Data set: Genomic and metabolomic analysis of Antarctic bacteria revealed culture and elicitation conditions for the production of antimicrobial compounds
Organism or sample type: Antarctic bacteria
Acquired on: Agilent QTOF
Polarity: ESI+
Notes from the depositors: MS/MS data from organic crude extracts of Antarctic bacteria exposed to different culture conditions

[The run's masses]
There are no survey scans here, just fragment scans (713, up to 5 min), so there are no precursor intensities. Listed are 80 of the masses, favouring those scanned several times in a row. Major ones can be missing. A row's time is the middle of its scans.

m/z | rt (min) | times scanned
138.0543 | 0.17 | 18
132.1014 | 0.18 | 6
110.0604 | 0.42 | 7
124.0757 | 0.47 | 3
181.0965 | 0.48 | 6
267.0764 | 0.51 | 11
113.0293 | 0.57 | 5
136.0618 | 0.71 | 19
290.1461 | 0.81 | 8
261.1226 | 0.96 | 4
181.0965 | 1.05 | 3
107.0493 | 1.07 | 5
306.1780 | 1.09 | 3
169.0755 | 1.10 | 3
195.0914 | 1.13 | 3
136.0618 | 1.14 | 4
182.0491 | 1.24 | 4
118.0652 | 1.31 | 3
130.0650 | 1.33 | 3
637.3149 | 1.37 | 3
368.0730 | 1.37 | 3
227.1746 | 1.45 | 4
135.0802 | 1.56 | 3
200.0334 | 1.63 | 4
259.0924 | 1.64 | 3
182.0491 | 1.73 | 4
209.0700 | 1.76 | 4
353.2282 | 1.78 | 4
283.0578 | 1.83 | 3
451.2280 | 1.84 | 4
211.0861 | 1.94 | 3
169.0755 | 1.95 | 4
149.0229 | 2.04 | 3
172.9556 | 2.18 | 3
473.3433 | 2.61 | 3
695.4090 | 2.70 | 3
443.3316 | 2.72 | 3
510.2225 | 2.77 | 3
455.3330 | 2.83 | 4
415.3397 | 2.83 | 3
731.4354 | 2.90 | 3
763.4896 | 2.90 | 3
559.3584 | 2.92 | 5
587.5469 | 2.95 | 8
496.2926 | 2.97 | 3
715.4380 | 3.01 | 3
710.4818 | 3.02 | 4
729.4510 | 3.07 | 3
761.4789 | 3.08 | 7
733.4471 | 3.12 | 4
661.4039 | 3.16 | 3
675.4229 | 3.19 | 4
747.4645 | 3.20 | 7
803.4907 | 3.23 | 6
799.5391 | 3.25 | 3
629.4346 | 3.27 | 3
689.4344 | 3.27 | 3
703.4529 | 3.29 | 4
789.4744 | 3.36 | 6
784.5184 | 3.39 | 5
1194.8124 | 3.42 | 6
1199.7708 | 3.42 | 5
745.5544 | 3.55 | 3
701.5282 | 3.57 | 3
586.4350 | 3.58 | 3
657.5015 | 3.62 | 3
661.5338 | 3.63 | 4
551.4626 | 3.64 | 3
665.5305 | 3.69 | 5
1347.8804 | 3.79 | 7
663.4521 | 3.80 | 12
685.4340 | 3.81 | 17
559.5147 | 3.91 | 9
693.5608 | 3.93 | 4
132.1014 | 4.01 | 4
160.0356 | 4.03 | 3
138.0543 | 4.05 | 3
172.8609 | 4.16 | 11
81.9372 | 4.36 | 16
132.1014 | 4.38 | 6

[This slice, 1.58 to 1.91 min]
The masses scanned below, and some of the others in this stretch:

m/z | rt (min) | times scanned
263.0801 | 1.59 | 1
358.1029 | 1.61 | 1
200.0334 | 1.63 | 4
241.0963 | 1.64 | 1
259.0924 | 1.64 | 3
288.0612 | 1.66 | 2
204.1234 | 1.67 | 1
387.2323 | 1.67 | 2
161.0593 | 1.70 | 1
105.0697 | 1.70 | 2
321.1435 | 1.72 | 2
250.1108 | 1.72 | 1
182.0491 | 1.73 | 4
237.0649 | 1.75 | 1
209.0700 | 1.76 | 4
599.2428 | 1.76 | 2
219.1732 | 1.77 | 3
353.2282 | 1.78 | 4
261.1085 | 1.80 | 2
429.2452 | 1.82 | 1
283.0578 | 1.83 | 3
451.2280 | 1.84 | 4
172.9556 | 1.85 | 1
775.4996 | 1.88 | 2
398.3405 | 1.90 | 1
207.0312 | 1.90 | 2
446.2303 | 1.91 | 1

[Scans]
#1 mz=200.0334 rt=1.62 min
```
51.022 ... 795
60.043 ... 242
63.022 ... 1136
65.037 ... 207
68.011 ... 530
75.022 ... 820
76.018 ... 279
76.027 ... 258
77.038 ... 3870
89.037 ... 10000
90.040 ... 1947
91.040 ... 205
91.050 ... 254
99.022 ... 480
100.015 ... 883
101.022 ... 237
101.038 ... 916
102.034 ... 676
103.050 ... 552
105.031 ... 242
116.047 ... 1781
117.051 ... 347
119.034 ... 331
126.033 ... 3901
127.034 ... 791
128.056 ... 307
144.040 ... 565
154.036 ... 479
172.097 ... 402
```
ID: Likely formula C11H5NO3 ([M+H]+, ion C11H6NO3+).

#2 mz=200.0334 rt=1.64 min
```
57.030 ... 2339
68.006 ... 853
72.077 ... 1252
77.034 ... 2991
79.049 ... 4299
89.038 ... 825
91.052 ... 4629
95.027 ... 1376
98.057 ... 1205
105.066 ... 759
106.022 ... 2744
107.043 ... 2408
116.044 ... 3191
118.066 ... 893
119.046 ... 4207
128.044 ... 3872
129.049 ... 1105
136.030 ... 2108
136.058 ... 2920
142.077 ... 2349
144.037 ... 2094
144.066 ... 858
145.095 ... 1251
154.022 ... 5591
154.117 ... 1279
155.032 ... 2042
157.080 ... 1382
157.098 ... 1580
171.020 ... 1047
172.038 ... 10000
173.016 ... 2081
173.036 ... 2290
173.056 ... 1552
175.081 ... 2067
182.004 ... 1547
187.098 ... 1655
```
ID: Composition C11H6NO3+; not identified further. This scan alone may not settle the call. Some main peaks are unassigned, so the spectrum may be mixed.

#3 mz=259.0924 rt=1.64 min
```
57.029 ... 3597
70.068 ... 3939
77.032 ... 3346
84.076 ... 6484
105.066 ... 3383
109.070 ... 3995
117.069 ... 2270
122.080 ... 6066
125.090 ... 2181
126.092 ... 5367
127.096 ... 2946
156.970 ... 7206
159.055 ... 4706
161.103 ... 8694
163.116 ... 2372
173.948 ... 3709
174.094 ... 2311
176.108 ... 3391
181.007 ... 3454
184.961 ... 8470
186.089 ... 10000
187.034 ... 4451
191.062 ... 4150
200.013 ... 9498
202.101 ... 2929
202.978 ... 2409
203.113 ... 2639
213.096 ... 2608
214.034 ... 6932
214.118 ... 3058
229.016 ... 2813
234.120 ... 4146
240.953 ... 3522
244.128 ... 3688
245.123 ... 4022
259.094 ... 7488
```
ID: Mass differences fit C2H7N to 214.034. By mass alone: 122.080 C4H12NO3+.

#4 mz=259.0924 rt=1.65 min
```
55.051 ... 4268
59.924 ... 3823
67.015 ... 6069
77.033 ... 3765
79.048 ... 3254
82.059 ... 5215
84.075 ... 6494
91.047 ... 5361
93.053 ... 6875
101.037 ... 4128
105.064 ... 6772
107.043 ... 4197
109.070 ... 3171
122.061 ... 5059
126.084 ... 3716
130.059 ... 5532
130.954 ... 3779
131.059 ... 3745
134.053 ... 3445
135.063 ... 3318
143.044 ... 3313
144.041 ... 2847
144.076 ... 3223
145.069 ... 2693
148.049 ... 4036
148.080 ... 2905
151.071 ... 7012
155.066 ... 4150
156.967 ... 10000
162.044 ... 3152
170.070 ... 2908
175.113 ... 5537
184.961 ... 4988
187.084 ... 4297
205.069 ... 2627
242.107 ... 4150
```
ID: By mass alone: 105.064 C3H9N2O2+, 93.053 C3H9O3+.

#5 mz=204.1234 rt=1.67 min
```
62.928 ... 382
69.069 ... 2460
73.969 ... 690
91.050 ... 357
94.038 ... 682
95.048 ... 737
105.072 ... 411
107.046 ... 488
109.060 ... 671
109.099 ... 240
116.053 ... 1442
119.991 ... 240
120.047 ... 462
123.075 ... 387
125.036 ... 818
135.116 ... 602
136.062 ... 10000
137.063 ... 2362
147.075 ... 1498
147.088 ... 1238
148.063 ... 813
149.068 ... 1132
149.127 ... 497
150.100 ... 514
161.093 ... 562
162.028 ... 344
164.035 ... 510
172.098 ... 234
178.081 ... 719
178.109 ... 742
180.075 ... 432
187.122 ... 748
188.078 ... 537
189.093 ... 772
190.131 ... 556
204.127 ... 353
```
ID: Likely formula C10H13N5 ([M+H]+, ion C10H14N5+). Estimated probability 0.82.
Structure candidates for C10H13N5 [M+H]+, most likely first:
CC(C)=CCn1cnc2ncnc-2c1N 0.21
Triacanthine, CC(C)=CCn1cnc(N)c2ncnc1-2 0.19
none of these 0.60
Peaks:
69.069 C5H9+
136.062 C5H6N5+ (C5H8 lost)
178.109 C8H12N5+ (C2H2 lost)

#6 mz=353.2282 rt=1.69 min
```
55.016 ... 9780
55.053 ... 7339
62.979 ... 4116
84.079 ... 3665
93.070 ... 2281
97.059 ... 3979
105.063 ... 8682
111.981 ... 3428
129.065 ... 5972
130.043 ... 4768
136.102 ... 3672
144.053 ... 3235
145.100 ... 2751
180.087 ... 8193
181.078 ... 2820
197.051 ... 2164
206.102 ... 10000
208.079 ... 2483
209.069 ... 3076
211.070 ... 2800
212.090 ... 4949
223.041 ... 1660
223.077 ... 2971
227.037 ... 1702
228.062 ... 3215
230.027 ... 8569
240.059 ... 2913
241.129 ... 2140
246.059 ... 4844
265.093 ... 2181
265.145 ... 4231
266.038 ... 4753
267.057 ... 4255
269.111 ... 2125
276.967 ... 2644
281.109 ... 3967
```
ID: By mass alone: 93.070 C7H9+, 84.079 C5H10N+, 55.053 C4H7+. Commonly read as 84.079 (lysine or pipecolate immonium), though other structures fit.

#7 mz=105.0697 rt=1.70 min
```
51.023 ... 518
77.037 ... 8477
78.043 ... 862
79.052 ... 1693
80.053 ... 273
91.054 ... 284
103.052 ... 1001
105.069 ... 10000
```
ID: Composition C8H9+; not identified further. Estimated probability 1.00.
Peaks:
51.023 C4H3+ (C4H6 lost)
77.037 C6H5+ (C2H4 lost)
79.052 C6H7+ (C2H2 lost)
105.069 precursor

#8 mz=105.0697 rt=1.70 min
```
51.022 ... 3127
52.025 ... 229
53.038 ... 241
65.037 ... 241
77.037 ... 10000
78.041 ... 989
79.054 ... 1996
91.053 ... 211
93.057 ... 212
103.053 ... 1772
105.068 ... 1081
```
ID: Composition C8H9+; not identified further. Estimated probability 1.00.
Peaks:
51.022 C4H3+ (C4H6 lost)
77.037 C6H5+ (C2H4 lost)
79.054 C6H7+ (C2H2 lost)
105.068 precursor

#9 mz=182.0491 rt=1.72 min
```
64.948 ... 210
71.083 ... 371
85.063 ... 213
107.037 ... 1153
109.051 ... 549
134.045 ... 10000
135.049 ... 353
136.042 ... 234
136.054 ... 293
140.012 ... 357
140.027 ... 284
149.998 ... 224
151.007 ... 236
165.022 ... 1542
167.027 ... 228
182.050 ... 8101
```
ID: 6-Methylthioguanine, C6H7N5S, [M+H]+, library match (level 2). SMILES CSc1nc(N)nc2[nH]cnc12. (Organoheterocyclic compounds > Imidazopyrimidines).
Peaks:
109.051 C4H5N4+ (C2H3NS lost)
134.045 C5H4N5+ (CH4S lost)
165.022 C6H5N4S+ (NH3 lost)
182.050 precursor

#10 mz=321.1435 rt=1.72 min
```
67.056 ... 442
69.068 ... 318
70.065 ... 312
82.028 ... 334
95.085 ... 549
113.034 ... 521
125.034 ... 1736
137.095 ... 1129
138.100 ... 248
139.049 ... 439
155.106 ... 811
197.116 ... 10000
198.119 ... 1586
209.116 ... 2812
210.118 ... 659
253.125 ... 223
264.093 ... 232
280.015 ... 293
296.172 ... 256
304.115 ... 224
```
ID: Tentative formulas, best first: C16H21N2O5+, score 0.80; C13H25N2O5S+, score 0.17. The first would be C16H20N2O5 as [M+H]+. Assuming C16H21N2O5+: assigned ions: 209.116 C12H17O3+, 197.116 C11H17O3+, 155.106 C9H15O2+, 139.049 C6H7N2O2+, 137.095 C9H13O+, 125.034 C5H5N2O2+, 113.034 C4H5N2O2+, 95.085 C7H11+.

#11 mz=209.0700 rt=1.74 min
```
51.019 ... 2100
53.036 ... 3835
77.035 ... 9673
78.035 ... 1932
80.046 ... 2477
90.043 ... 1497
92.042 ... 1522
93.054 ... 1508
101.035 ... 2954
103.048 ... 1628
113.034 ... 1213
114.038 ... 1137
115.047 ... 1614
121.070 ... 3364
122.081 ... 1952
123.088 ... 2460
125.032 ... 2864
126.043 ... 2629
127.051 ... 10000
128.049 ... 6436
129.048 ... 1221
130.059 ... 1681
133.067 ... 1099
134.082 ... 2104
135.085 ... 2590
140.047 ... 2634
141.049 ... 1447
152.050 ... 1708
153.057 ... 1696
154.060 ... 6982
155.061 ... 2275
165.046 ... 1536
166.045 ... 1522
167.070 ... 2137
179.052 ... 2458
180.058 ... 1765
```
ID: Ion formula probably C13H9N2O+. Some main peaks are unassigned, so the spectrum may be mixed.

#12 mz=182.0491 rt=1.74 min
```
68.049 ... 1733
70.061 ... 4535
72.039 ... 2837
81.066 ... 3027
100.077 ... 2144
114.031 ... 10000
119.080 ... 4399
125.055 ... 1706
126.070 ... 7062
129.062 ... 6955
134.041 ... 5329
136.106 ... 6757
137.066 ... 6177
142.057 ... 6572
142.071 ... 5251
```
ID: By mass alone: 100.077 C5H10NO+.

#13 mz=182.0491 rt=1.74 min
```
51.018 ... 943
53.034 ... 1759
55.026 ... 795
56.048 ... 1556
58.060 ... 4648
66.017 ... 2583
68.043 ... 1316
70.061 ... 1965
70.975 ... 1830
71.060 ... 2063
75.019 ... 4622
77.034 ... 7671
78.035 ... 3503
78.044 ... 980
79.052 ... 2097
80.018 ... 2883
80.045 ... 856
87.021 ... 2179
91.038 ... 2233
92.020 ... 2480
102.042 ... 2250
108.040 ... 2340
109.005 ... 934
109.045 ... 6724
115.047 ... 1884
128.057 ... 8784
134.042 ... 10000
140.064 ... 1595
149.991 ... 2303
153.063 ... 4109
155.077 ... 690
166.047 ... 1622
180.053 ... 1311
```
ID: Ion formula probably C6H8N5S+. Some main peaks are unassigned, so the spectrum may be mixed.

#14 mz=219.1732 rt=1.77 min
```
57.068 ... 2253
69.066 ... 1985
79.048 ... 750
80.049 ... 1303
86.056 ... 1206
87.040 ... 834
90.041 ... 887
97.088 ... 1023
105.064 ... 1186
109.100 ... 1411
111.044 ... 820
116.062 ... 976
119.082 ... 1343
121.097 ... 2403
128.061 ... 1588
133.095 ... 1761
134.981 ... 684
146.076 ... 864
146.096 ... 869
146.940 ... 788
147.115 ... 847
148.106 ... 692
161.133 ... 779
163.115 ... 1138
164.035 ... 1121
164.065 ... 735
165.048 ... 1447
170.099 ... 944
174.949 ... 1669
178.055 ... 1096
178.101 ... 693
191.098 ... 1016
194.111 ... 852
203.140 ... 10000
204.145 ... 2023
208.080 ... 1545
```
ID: No annotation.

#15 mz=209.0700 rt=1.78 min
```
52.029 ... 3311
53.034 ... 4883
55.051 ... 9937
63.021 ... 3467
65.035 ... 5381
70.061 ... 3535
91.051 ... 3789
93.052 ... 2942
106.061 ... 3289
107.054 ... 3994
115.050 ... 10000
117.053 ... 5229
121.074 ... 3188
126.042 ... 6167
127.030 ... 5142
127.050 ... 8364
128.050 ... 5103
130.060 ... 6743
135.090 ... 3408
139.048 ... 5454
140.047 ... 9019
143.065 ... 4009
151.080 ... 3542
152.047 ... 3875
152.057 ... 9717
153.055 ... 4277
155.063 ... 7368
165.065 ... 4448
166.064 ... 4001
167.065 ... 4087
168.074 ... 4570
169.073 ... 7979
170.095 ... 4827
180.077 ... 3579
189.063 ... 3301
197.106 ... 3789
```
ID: Ion formula probably C13H9N2O+. This scan alone may not settle the call. Some main peaks are unassigned, so the spectrum may be mixed.

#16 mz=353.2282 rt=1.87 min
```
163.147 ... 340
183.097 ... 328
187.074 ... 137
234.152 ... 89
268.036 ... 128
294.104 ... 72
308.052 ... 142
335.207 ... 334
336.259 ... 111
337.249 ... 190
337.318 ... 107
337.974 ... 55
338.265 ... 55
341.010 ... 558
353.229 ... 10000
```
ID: Ion formula probably C18H34NaO5+. This scan alone may not settle the call.

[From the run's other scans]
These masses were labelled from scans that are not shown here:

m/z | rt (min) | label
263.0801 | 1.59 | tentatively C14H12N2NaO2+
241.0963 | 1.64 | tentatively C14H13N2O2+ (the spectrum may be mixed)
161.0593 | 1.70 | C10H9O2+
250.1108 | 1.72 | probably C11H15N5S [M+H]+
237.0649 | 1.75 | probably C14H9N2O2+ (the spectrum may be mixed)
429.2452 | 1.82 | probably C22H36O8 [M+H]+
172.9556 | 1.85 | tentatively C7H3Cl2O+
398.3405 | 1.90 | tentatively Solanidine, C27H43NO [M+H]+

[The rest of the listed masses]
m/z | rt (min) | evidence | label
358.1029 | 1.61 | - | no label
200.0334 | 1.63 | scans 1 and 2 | probably C11H5NO3 [M+H]+
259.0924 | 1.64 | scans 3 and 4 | no label
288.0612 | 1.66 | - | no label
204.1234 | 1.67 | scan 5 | probably C10H13N5 [M+H]+
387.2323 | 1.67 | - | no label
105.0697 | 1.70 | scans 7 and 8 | C8H9+
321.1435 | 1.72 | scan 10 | no label
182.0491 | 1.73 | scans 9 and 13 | putatively 6-Methylthioguanine, C6H7N5S [M+H]+
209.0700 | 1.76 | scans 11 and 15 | tentatively C13H9N2O+ (the spectrum may be mixed)
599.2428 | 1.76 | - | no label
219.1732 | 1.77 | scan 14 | no label
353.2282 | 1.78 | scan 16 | tentatively C18H34NaO5+
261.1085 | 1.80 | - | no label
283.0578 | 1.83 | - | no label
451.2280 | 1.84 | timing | probably [M+Na]+ of the molecule that gives 429.2452 (C22H36O8)
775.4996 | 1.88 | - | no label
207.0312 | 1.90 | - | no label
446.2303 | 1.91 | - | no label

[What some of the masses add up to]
- At 1.82 min, 2 masses probably come from one molecule, C22H36O8: 429.2452 [M+H]+ and 451.2280 [M+Na]+.